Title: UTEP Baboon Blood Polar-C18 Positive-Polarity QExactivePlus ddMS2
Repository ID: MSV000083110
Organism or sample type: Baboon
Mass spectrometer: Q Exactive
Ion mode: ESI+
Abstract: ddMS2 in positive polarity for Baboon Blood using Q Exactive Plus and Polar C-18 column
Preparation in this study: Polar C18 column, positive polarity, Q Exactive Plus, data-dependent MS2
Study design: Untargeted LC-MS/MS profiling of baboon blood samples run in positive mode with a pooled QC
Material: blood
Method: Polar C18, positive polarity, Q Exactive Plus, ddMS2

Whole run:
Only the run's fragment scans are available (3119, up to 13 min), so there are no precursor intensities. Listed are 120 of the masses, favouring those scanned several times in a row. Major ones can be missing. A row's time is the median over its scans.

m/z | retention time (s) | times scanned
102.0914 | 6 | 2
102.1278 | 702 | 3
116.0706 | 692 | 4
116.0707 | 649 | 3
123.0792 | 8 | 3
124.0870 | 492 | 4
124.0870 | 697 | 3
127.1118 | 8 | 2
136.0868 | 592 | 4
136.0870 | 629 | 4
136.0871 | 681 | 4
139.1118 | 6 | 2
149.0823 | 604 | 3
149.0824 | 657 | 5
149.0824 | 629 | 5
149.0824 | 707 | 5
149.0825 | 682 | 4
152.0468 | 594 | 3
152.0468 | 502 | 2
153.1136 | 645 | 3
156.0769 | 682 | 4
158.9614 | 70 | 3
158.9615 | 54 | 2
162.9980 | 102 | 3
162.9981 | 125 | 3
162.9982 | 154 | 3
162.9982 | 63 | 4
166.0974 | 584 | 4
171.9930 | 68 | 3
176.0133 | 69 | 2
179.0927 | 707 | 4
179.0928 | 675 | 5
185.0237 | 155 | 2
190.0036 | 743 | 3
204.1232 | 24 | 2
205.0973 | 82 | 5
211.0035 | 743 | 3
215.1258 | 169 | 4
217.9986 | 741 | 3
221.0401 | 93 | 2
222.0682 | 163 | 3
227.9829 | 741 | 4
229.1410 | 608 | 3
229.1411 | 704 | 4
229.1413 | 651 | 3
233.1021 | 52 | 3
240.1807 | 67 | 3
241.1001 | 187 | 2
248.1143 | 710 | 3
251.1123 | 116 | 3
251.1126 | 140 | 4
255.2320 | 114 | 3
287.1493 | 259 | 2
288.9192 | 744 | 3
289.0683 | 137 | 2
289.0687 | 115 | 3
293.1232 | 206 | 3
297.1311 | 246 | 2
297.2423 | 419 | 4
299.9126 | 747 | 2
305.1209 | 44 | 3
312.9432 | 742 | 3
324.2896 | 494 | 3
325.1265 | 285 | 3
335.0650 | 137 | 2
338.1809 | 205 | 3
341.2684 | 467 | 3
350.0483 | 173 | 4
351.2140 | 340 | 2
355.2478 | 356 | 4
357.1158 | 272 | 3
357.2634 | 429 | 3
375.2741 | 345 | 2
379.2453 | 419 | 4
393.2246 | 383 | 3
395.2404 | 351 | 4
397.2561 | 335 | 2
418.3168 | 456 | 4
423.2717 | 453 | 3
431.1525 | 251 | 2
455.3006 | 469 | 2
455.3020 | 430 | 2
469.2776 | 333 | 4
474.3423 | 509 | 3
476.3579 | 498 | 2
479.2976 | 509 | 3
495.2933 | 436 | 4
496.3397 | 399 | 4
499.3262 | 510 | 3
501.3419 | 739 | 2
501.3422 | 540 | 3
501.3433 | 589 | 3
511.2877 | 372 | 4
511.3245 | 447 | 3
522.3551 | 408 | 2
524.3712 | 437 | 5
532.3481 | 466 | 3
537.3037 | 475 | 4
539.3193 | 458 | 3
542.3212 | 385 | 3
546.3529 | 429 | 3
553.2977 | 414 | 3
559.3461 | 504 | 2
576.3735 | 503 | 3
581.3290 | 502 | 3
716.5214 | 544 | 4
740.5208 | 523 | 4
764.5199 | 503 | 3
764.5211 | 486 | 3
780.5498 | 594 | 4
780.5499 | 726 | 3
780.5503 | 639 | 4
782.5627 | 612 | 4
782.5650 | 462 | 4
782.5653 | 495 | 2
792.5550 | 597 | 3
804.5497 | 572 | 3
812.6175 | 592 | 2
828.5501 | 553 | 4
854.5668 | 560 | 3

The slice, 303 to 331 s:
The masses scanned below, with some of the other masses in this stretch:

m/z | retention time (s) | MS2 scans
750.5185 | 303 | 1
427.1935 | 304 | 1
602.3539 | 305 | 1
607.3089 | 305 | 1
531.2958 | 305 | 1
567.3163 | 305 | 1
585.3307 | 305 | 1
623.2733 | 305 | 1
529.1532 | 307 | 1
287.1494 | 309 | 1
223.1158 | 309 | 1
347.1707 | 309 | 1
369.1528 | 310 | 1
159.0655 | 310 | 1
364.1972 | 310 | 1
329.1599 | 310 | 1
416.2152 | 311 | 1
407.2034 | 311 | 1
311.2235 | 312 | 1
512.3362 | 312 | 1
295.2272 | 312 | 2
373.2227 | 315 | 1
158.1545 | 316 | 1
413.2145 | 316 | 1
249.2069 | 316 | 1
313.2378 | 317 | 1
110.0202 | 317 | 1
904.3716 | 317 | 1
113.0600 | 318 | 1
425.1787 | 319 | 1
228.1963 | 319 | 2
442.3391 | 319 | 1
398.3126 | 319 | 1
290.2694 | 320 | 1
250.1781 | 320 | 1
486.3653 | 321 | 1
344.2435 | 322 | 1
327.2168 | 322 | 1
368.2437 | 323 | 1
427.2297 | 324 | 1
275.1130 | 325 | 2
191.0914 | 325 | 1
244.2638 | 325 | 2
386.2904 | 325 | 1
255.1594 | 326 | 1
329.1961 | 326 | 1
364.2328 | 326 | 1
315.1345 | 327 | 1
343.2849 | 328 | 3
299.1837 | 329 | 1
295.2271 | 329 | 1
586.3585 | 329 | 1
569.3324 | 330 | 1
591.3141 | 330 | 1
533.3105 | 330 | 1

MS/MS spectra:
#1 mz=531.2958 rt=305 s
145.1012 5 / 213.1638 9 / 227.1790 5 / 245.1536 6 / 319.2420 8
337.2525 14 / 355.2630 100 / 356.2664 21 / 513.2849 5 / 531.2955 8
C30H43O8+; most likely C30H46O10 as [M+H-2H2O]+. No structure assigned. Estimated probability 0.77. Class: Steroids and steroid derivatives.
Peak assignments:
  531.2955 C30H43O8+ precursor
  513.2849 C30H41O7+ (loss of H2O)
  355.2630 C24H35O2+
  337.2525 C24H33O+
  319.2420 C24H31+
  245.1536 C16H21O2+
  227.1790 C17H23+
  213.1638 C16H21+
  145.1012 C11H13+

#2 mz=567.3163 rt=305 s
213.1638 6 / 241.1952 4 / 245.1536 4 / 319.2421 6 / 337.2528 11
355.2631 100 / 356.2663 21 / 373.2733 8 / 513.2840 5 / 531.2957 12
Comes out with scan 1, and the two masses fit one molecule, C30H46O10, as [M+H-2H2O]+ there and [M+H]+ here. From this scan alone: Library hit: Cholic acid glucuronide; C30H48O11; [M+H-H2O]+; CC(CCC(=O)O)C1CCC2C3C(O)CC4CC(OC5OC(C(=O)O)C(O)C(O)C5O)CCC4(C)C3CC(O)C12C. No standard was run, so an isomer is possible. (Lipids and lipid-like molecules / Steroids and steroid derivatives).
Peak assignments:
  531.2957 C30H43O8+ (loss of 2 H2O)
  513.2840 C30H41O7+ (loss of 3 H2O)
  373.2733 C24H37O3+
  355.2631 C24H35O2+
  337.2528 C24H33O+
  245.1536 C16H21O2+
  241.1952 C18H25+
  213.1638 C16H21+

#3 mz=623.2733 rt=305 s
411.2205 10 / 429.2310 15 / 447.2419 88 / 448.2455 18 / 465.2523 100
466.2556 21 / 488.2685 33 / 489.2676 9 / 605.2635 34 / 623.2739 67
Neutral losses: H2O to 605.2635, C6H8O6 to 447.2419. Ranked ion formulas (unconfirmed): C35H40N2NaO7+, score 0.55. Top candidate: [M+Na]+ of C35H40N2O7. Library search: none.

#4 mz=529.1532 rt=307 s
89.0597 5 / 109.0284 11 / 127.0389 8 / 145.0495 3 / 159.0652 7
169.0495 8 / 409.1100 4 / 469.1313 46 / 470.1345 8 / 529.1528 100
[M+Na]+ of C21H30O14; a weak lead is CC(=O)OCC(COC(C)=O)OC1OC(COC(C)=O)C(OC(C)=O)C(OC(C)=O)C1OC(C)=O or something close to it. Estimated probability 0.51.
Peak assignments:
  529.1528 C21H30NaO14+ precursor
  469.1313 C19H26NaO12+ (loss of C2H4O2)
  409.1100 C17H22NaO10+
  169.0495 C8H9O4+
  159.0652 C7H11O4+
  145.0495 C6H9O4+
  127.0389 C6H7O3+
  109.0284 C6H5O2+
  89.0597 C4H9O2+
Ranked candidates for C21H30O14 [M+Na]+:
  CC(=O)OCC(COC(C)=O)OC1OC(COC(C)=O)C(OC(C)=O)C(OC(C)=O)C1OC(C)=O (0.18)
  CC(=O)OCC(COC1OC(COC(C)=O)C(OC(C)=O)C(OC(C)=O)C1OC(C)=O)OC(C)=O (0.11)
  COC1OC(C(OC(C)=O)C(COC(C)=O)OC(C)=O)C(OC(C)=O)C(OC(C)=O)C1OC(C)=O (0.10)
  Perseitol Heptaacetate, CC(=O)OCC(OC(C)=O)C(OC(C)=O)C(OC(C)=O)C(OC(C)=O)C(COC(C)=O)OC(C)=O (0.05)
  other (0.56)

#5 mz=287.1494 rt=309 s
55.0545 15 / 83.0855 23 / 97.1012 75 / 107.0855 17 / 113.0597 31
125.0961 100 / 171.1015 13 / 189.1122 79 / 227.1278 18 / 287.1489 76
C14H23O6+; most likely C14H22O6 as [M+H]+. No structure assigned. Estimated probability 0.83.
Peak assignments:
  287.1489 C14H23O6+ precursor
  227.1278 C12H19O4+ (loss of C2H4O2)
  189.1122 C9H17O4+ (loss of C5H6O2)
  171.1015 C9H15O3+
  125.0961 C8H13O+
  113.0597 C6H9O2+
  107.0855 C8H11+
  97.1012 C7H13+
  83.0855 C6H11+
  55.0545 C4H7+

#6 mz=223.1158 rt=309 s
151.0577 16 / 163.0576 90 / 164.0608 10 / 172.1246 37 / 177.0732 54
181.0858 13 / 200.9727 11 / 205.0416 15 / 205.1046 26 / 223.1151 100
Ion formula probably C13H19OS+. Estimated probability 0.56.
Peak assignments:
  223.1151 C13H19OS+ precursor
  205.1046 C13H17S+ (loss of H2O)
  177.0732 C11H13S+ (loss of C2H6O)
  172.1246 C13H16+•
  163.0576 C10H11S+ (loss of C3H8O)
  151.0577 C9H11S+ (loss of C4H8O)

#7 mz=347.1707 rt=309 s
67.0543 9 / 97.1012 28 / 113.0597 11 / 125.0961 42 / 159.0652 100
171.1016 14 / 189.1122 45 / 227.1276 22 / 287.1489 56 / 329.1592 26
The ion is C16H27O8+. Estimated probability 0.97.
Peak assignments:
  329.1592 C16H25O7+ (loss of H2O)
  287.1489 C14H23O6+ (loss of C2H4O2)
  227.1276 C12H19O4+
  189.1122 C9H17O4+
  171.1016 C9H15O3+
  159.0652 C7H11O4+
  125.0961 C8H13O+
  113.0597 C6H9O2+
  97.1012 C7H13+
  67.0543 C5H7+

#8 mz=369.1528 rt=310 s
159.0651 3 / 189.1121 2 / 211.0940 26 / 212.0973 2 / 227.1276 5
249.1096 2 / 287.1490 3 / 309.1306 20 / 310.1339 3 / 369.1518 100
C16H26NaO8+; most likely C16H26O8 as [M+Na]+. No structure assigned. Estimated probability 0.99.
Peak assignments:
  369.1518 C16H26NaO8+ precursor
  309.1306 C14H22NaO6+ (loss of C2H4O2)
  287.1490 C14H23O6+ (loss of C2H3NaO2)
  249.1096 C12H18NaO4+
  227.1276 C12H19O4+
  211.0940 C9H16NaO4+
  189.1121 C9H17O4+
  159.0651 C7H11O4+

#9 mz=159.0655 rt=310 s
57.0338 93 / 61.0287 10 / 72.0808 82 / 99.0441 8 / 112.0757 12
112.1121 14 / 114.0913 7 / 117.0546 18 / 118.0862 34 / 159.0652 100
The ion is C7H11O4+. Possibly formed in the source.

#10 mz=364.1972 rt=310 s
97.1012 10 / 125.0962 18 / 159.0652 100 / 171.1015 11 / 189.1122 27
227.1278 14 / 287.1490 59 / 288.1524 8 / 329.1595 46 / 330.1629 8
Appears at about the same time as scan 8, and together they fit one molecule, C16H26O8, as [M+Na]+ there and [M+NH4]+ here. So this ion is probably C16H30NO8+.
Peak assignments:
  329.1595 C16H25O7+ (loss of H2O + NH3)
  287.1490 C14H23O6+ (loss of C2H7NO2)
  227.1278 C12H19O4+
  189.1122 C9H17O4+
  171.1015 C9H15O3+
  159.0652 C7H11O4+
  125.0962 C8H13O+
  97.1012 C7H13+

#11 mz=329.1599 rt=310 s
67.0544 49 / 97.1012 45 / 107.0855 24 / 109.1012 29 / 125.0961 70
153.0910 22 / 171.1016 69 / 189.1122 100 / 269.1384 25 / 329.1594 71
The ion is C16H25O7+. Another ion of the same compound would help confirm this. Estimated probability 0.94.
Peak assignments:
  329.1594 C16H25O7+ precursor
  269.1384 C14H21O5+ (loss of C2H4O2)
  189.1122 C9H17O4+
  171.1016 C9H15O3+
  153.0910 C9H13O2+
  125.0961 C8H13O+
  109.1012 C8H13+
  107.0855 C8H11+
  97.1012 C7H13+
  67.0544 C5H7+

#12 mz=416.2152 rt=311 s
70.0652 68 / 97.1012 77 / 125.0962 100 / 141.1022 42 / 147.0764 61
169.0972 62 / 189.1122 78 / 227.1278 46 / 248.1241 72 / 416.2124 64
C17H30N5O7+; most likely C17H29N5O7 as [M+H]+. No structure assigned. Estimated probability 0.96. Class: Polypeptides.
Peak assignments:
  416.2124 C17H30N5O7+ precursor
  248.1241 C9H18N3O5+
  227.1278 C12H19O4+
  189.1122 C9H17O4+
  169.0972 C8H13N2O2+
  147.0764 C5H11N2O3+
  141.1022 C7H13N2O+
  125.0962 C8H13O+
  97.1012 C7H13+
  70.0652 C4H8N+
Ranked candidates for C17H29N5O7 [M+H]+:
  CC(NC(=O)C1CCCN1)C(=O)NC(C(=O)NC(CCC(N)=O)C(=O)O)C(C)O (in silico) (0.19)
  other (0.81)

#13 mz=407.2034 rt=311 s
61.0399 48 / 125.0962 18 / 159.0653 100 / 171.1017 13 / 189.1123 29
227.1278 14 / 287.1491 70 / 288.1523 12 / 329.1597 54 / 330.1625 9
Small ions: 171.1017 C9H15O3+, 159.0653 C7H11O4+, 125.0962 C8H13O+. Ranked ion formulas (unconfirmed): C17H31N2O9+, score 0.17. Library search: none.

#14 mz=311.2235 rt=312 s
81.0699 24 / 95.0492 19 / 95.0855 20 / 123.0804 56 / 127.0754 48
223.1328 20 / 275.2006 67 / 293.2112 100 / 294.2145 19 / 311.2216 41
The ion is C18H31O4+. Estimated probability 1.00.
Peak assignments:
  311.2216 C18H31O4+ precursor
  293.2112 C18H29O3+ (loss of H2O)
  275.2006 C18H27O2+ (loss of 2 H2O)
  223.1328 C13H19O3+ (loss of C5H12O)
  127.0754 C7H11O2+
  123.0804 C8H11O+
  95.0855 C7H11+
  95.0492 C6H7O+
  81.0699 C6H9+

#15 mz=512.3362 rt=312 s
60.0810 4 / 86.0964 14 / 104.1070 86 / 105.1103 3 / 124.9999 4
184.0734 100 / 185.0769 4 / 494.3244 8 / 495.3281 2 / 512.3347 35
A weak lead: LPC 16:0;O, C24H50NO8P, [M+H]+. Estimated probability 0.99.
Peak assignments:
  512.3347 C24H51NO8P+ precursor
  494.3244 C24H49NO7P+ (loss of H2O)
  184.0734 C5H15NO4P+
  124.9999 C2H6O4P+
  104.1070 C5H14NO+
  86.0964 C5H12N+
  60.0810 C3H10N+

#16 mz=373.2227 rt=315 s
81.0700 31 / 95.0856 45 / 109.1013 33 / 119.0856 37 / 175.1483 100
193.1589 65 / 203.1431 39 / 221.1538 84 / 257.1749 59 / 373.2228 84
C19H33O7+; most likely C19H32O7 as [M+H]+. No structure assigned. Estimated probability 0.82.
Peak assignments:
  373.2228 C19H33O7+ precursor
  257.1749 C14H25O4+
  221.1538 C14H21O2+
  203.1431 C14H19O+
  193.1589 C13H21O+
  175.1483 C13H19+
  119.0856 C9H11+
  109.1013 C8H13+
  95.0856 C7H11+
  81.0700 C6H9+

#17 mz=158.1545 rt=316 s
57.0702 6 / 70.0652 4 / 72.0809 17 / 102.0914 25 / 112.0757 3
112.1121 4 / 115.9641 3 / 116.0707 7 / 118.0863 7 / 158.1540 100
Ion formula probably C9H20NO+. Estimated probability 0.52.
Peak assignments:
  158.1540 C9H20NO+ precursor
  112.1121 C7H14N+ (loss of C2H6O)
  102.0914 C5H12NO+ (loss of C4H8)
  72.0809 C4H10N+ (loss of C5H10O)
  70.0652 C4H8N+ (loss of C5H12O)
  57.0702 C4H9+

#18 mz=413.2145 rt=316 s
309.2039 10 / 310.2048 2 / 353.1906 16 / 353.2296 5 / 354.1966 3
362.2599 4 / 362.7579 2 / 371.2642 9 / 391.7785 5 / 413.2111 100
No formula scored well. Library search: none.

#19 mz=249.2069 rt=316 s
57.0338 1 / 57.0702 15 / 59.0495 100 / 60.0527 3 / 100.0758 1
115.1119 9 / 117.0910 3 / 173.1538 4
C13H29O4+; most likely C13H28O4 as [M+H]+. No structure assigned. Estimated probability 0.99. Class: Organooxygen compounds.
Peak assignments:
  115.1119 C7H15O+
  59.0495 C3H7O+
  57.0702 C4H9+
Ranked candidates for C13H28O4 [M+H]+:
  Tri(propylene glycol) butyl ether, CCCCOCC(C)OCC(C)OCC(C)O (0.11)
  2-[2-(2-butoxypropoxy)propoxy]propan-1-ol, CCCCOC(C)COC(C)COC(C)CO (0.04)
  3-[3-(3-butoxypropoxy)propoxy]propan-1-ol, CCCCOCCCOCCCOCCCO (0.03)
  other (0.82)

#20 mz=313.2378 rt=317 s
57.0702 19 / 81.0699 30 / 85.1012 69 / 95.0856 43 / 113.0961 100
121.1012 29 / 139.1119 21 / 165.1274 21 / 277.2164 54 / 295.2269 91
The ion is C18H33O4+. Estimated probability 0.99.
Peak assignments:
  295.2269 C18H31O3+ (loss of H2O)
  277.2164 C18H29O2+ (loss of 2 H2O)
  165.1274 C11H17O+
  139.1119 C9H15O+
  121.1012 C9H13+
  113.0961 C7H13O+
  95.0856 C7H11+
  85.1012 C6H13+
  81.0699 C6H9+
  57.0702 C4H9+
Ranked candidates for C18H32O4 [M+H]+:
  10,12-dioxooctadecanoic acid, CCCCCCC(=O)CC(=O)CCCCCCCCC(=O)O (0.13)
  other (0.87)

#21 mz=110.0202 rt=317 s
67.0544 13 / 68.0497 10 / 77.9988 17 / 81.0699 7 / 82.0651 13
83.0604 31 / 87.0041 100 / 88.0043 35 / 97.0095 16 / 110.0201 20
Reads as inorganic or metal-containing ion. Estimated probability 0.91.

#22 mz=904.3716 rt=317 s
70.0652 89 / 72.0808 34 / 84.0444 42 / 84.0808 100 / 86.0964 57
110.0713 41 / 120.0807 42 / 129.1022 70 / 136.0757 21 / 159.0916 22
Small ions: 159.0916 C10H11N2+, 136.0757 C8H10NO+, 129.1022 C6H13N2O+, 120.0807 C8H10N+, 110.0713 C5H8N3+, 86.0964 C5H12N+, 84.0808 C5H10N+, 84.0444 C4H6NO+, 72.0808 C4H10N+, 70.0652 C4H8N+. Commonly read as 159.0916 (tryptophan immonium), 136.0757 (tyrosine immonium), 120.0807 (phenylalanine immonium), though other structures fit. No formula scored well. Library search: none.

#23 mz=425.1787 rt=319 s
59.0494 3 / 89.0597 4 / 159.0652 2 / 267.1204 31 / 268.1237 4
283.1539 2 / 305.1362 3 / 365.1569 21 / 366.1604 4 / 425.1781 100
Neutral losses: C2H4O2 to 365.1569. Small ions: 89.0597 C4H9O2+, 59.0494 C3H7O+. Ranked ion formulas (unconfirmed): C19H30NaO9+, score 0.21. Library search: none.

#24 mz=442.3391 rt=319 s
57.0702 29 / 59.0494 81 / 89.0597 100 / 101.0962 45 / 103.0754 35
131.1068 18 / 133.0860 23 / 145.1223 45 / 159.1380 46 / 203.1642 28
C21H48NO8+; most likely C21H44O8 as [M+NH4]+. No structure assigned. Estimated probability 0.95. Class: Organooxygen compounds.
Peak assignments:
  203.1642 C11H23O3+
  159.1380 C9H19O2+
  145.1223 C8H17O2+
  133.0860 C6H13O3+
  131.1068 C7H15O2+
  103.0754 C5H11O2+
  101.0962 C6H13O+
  89.0597 C4H9O2+
  59.0494 C3H7O+
  57.0702 C4H9+
Ranked candidates for C21H44O8 [M+NH4]+:
  CCCCOCCOCCOCCOCCOCCOCCOCCOCCC (in silico) (0.07)
  CCCCOCCOCCOCCOCCOCCOCCOCCOC(C)C (0.05)
  other (0.88)

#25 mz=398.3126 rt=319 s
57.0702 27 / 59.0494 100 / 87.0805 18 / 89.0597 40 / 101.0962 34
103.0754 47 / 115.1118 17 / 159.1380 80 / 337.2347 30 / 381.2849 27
C19H44NO7+; most likely C19H40O7 as [M+NH4]+. No structure assigned. Estimated probability 0.97. Class: Organooxygen compounds.
Peak assignments:
  381.2849 C19H41O7+ (loss of NH3)
  159.1380 C9H19O2+
  115.1118 C7H15O+
  103.0754 C5H11O2+
  101.0962 C6H13O+
  89.0597 C4H9O2+
  87.0805 C5H11O+
  59.0494 C3H7O+
  57.0702 C4H9+
Ranked candidates for C19H40O7 [M+NH4]+:
  CCCCOCCOCCOCCOCCOCCOCCOCCC (0.11)
  other (0.89)

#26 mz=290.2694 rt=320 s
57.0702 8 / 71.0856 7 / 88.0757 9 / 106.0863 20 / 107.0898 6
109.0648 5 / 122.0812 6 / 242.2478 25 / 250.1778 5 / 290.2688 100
The ion is C16H36NO3+. Estimated probability 0.96.
Peak assignments:
  290.2688 C16H36NO3+ precursor
  242.2478 C15H32NO+ (loss of CH4O2)
  122.0812 C4H12NO3+
  109.0648 C7H9O+
  106.0863 C4H12NO2+
  88.0757 C4H10NO+
  71.0856 C5H11+
  57.0702 C4H9+
Ranked candidates for C16H36NO3 [M]+:
  dodecyl-hydroxy-bis(2-hydroxyethyl)azanium, CCCCCCCCCCCC[N+](O)(CCO)CCO (0.12)
  other (0.88)

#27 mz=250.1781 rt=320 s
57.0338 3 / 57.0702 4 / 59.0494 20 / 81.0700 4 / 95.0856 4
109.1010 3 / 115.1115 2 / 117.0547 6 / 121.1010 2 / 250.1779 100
[M+Na]+ of C13H25NO2; a weak lead is 13-aminotridec-8-enoic acid, NCCCCC=CCCCCCCC(=O)O or something close to it. Another ion of the same compound would help confirm this. Estimated probability 0.52.
Peak assignments:
  250.1779 C13H25NNaO2+ precursor
  121.1010 C9H13+
  115.1115 C7H15O+
  109.1010 C8H13+
  95.0856 C7H11+
  81.0700 C6H9+
  59.0494 C3H7O+
  57.0702 C4H9+
  57.0338 C3H5O+

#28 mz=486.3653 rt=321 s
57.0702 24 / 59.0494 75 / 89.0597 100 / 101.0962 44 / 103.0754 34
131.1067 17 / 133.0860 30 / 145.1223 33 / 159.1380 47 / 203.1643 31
C23H52NO9+; most likely C23H48O9 as [M+NH4]+. No structure assigned. Estimated probability 0.97. Class: Organooxygen compounds.
Peak assignments:
  203.1643 C11H23O3+
  159.1380 C9H19O2+
  145.1223 C8H17O2+
  133.0860 C6H13O3+
  131.1067 C7H15O2+
  103.0754 C5H11O2+
  101.0962 C6H13O+
  89.0597 C4H9O2+
  59.0494 C3H7O+
  57.0702 C4H9+

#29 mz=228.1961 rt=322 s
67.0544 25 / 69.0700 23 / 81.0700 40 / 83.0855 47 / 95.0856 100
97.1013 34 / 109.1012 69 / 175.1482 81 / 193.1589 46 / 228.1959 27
Appears at about the same time as scan 27, and together they fit one molecule, C13H25NO2, as [M+Na]+ there and [M+H]+ here. That would make the ion C13H26NO2+.
Peak assignments:
  228.1959 C13H26NO2+ precursor
  193.1589 C13H21O+ (loss of H2O + NH3)
  175.1482 C13H19+ (loss of 2 H2O + NH3)
  109.1012 C8H13+
  97.1013 C7H13+
  95.0856 C7H11+
  83.0855 C6H11+
  81.0700 C6H9+
  69.0700 C5H9+
  67.0544 C5H7+

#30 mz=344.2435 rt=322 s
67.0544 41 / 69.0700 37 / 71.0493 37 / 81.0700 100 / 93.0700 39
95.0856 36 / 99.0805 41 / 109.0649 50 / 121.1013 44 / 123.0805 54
The ion is C18H34NO5+. Estimated probability 1.00.
Peak assignments:
  123.0805 C8H11O+
  121.1013 C9H13+
  109.0649 C7H9O+
  99.0805 C6H11O+
  95.0856 C7H11+
  93.0700 C7H9+
  81.0700 C6H9+
  71.0493 C4H7O+
  69.0700 C5H9+
  67.0544 C5H7+

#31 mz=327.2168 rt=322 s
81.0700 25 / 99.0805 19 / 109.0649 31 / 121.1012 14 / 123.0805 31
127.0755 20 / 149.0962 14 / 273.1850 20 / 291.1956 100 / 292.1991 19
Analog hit: FA 18:2;O3 | [M+H-H2O]+ | delta +15.9949 | +O. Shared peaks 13, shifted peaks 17. That gives C18H31O5+. Treat the relationship as a lead only.
Peak assignments:
  291.1956 C18H27O3+ (loss of 2 H2O)
  273.1850 C18H25O2+ (loss of 3 H2O)
  149.0962 C10H13O+
  127.0755 C7H11O2+
  123.0805 C8H11O+
  121.1012 C9H13+
  109.0649 C7H9O+
  99.0805 C6H11O+
  81.0700 C6H9+

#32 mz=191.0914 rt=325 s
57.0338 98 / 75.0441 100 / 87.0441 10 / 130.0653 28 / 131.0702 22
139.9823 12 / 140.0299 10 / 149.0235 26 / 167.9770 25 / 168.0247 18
C8H15O5+; most likely C8H14O5 as [M+H]+. No structure assigned. Estimated probability 0.78.
Peak assignments:
  131.0702 C6H11O3+ (loss of C2H4O2)
  87.0441 C4H7O2+
  75.0441 C3H7O2+
  57.0338 C3H5O+

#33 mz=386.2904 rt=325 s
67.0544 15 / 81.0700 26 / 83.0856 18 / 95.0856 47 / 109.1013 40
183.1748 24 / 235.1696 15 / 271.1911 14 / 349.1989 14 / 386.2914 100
Ion formula probably C21H40NO5+. Estimated probability 0.84.
Peak assignments:
  386.2914 C21H40NO5+ precursor
  271.1911 C15H27O4+
  183.1748 C12H23O+
  109.1013 C8H13+
  95.0856 C7H11+
  83.0856 C6H11+
  81.0700 C6H9+
  67.0544 C5H7+

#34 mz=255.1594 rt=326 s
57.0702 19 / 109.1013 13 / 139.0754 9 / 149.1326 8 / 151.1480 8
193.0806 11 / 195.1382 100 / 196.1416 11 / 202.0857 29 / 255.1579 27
C14H23O4+; most likely C14H22O4 as [M+H]+. No structure assigned. Estimated probability 0.87.
Peak assignments:
  255.1579 C14H23O4+ precursor
  195.1382 C12H19O2+ (loss of C2H4O2)
  151.1480 C11H19+
  149.1326 C11H17+
  139.0754 C8H11O2+
  109.1013 C8H13+
  57.0702 C4H9+

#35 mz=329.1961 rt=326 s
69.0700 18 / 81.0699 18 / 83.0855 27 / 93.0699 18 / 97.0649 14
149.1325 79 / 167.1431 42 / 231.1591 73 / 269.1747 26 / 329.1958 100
Ion formula probably C17H29O6+. Estimated probability 0.88.
Peak assignments:
  329.1958 C17H29O6+ precursor
  269.1747 C15H25O4+ (loss of C2H4O2)
  231.1591 C12H23O4+ (loss of C5H6O2)
  167.1431 C11H19O+
  149.1325 C11H17+
  97.0649 C6H9O+
  93.0699 C7H9+
  83.0855 C6H11+
  81.0699 C6H9+
  69.0700 C5H9+

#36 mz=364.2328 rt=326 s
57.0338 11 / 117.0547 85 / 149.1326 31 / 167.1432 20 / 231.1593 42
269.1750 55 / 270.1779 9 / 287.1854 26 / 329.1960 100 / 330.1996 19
Ion formula probably C17H34NO7+.
Peak assignments:
  329.1960 C17H29O6+ (loss of H2O + NH3)
  287.1854 C15H27O5+ (loss of C2H7NO2)
  269.1750 C15H25O4+
  231.1593 C12H23O4+
  167.1432 C11H19O+
  149.1326 C11H17+
  117.0547 C5H9O3+
  57.0338 C3H5O+

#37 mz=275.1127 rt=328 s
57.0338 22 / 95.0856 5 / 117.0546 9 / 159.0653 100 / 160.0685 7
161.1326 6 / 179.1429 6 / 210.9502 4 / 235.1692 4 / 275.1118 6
Ranked ion formulas (unconfirmed): C12H19O7+, score 0.59. Top candidate: [M+H]+ of C12H18O7. Under C12H19O7+: fragment formulas: 159.0653 C7H11O4+, 117.0546 C5H9O3+, 95.0856 C7H11+, 57.0338 C3H5O+. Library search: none.

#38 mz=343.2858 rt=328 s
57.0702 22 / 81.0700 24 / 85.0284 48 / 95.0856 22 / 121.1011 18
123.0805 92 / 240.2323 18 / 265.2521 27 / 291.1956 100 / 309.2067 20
C20H39O4+; most likely C20H38O4 as [M+H]+. No structure assigned. Estimated probability 0.86.
Peak assignments:
  265.2521 C18H33O+ (loss of C2H6O3)
  123.0805 C8H11O+
  121.1011 C9H13+
  95.0856 C7H11+
  85.0284 C4H5O2+
  81.0700 C6H9+
  57.0702 C4H9+

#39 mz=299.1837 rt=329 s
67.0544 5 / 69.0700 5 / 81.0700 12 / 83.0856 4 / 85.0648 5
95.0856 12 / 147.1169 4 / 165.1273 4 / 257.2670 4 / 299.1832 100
Small ions: 165.1273 C11H17O+, 147.1169 C11H15+, 95.0856 C7H11+, 85.0648 C5H9O+, 83.0856 C6H11+, 81.0700 C6H9+, 69.0700 C5H9+, 67.0544 C5H7+. No formula scored well. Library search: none.

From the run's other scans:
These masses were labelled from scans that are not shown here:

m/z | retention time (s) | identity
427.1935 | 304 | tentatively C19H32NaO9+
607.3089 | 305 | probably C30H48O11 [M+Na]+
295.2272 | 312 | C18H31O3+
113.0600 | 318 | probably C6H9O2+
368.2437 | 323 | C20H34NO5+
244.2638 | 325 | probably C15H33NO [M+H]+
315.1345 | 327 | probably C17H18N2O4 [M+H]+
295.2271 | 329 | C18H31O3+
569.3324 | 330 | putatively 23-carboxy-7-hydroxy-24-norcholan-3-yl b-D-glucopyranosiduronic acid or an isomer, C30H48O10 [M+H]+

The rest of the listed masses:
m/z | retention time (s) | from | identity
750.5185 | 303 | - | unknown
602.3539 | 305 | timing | probably [M+NH4]+ of the molecule that gives 607.3089 (C30H48O11)
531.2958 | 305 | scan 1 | probably C30H46O10 [M+H-2H2O]+
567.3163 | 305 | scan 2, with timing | putatively Cholic acid glucuronide or an isomer, C30H48O11 [M+H-H2O]+, though it may just be [M+H]+ of the molecule that gives 531.2958 (C30H46O10)
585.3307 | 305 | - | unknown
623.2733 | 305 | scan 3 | unknown
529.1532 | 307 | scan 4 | tentatively CC(=O)OCC(COC(C)=O)OC1OC(COC(C)=O)C(OC(C)=O)C(OC(C)=O)C1OC(C)=O or an isomer, C21H30O14 [M+Na]+
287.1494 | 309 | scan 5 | probably C14H22O6 [M+H]+
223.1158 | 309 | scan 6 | tentatively C13H19OS+
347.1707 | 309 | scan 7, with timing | probably [M+H]+ of the molecule that gives 369.1528 (C16H26O8)
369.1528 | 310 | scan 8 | probably C16H26O8 [M+Na]+
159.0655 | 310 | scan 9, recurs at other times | probably C7H11O4+ (perhaps background, or a peak's tail)
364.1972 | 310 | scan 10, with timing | probably [M+NH4]+ of the molecule that gives 369.1528 (C16H26O8)
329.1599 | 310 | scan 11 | probably C16H25O7+
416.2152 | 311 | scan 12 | probably C17H29N5O7 [M+H]+
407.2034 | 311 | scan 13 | unknown
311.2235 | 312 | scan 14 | C18H31O4+
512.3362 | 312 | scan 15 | tentatively LPC 16:0;O, C24H50NO8P [M+H]+
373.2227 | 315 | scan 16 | probably C19H32O7 [M+H]+
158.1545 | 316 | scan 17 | tentatively C9H20NO+
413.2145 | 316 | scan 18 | unknown
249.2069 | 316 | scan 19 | probably C13H28O4 [M+H]+
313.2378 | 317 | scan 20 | C18H33O4+
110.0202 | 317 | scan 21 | probably an inorganic or metal-containing ion
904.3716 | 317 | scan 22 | unknown
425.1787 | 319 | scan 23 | unknown
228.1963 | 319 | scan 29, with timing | probably [M+H]+ of the molecule that gives 250.1781 (tentatively 13-aminotridec-8-enoic acid or an isomer)
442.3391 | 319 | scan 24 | probably C21H44O8 [M+NH4]+
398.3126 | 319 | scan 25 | probably C19H40O7 [M+NH4]+
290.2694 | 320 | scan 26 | C16H36NO3+
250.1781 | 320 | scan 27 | tentatively 13-aminotridec-8-enoic acid or an isomer, C13H25NO2 [M+Na]+
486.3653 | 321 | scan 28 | probably C23H48O9 [M+NH4]+
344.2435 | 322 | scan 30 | C18H34NO5+
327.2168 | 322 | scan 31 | C18H31O5+
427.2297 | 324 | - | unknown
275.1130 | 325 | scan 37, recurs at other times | unknown (perhaps background, or a peak's tail)
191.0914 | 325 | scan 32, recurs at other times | probably C8H14O5 [M+H]+ (perhaps background, or a peak's tail)
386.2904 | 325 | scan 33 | tentatively C21H40NO5+
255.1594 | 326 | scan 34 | probably C14H22O4 [M+H]+
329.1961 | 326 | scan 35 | tentatively C17H29O6+
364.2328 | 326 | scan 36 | tentatively C17H34NO7+
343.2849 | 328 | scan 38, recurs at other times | probably C20H38O4 [M+H]+ (perhaps background, or a peak's tail)
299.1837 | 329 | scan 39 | unknown
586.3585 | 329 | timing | probably [M+NH4]+ of the molecule that gives 569.3324 (C30H48O10)
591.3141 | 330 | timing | probably [M+Na]+ of the molecule that gives 569.3324 (C30H48O10)
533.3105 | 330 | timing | probably [M+H-2H2O]+ of the molecule that gives 569.3324 (C30H48O10)

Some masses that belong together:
- At 305 s, 2 masses probably come from one molecule, C30H48O11: 607.3089 [M+Na]+ and 602.3539 [M+NH4]+.
- At 310 s, 3 masses probably come from one molecule, C16H26O8: 369.1528 [M+Na]+, 347.1707 [M+H]+ and 364.1972 [M+NH4]+.
- At 320 s, 2 masses probably come from one molecule, tentatively 13-aminotridec-8-enoic acid or an isomer (C13H25NO2): 250.1781 [M+Na]+ and 228.1963 [M+H]+.
- At 330 s, 4 masses probably come from one molecule, putatively 23-carboxy-7-hydroxy-24-norcholan-3-yl b-D-glucopyranosiduronic acid or an isomer (C30H48O10): 569.3324 [M+H]+, 591.3141 [M+Na]+, 586.3585 [M+NH4]+ and 533.3105 [M+H-2H2O]+.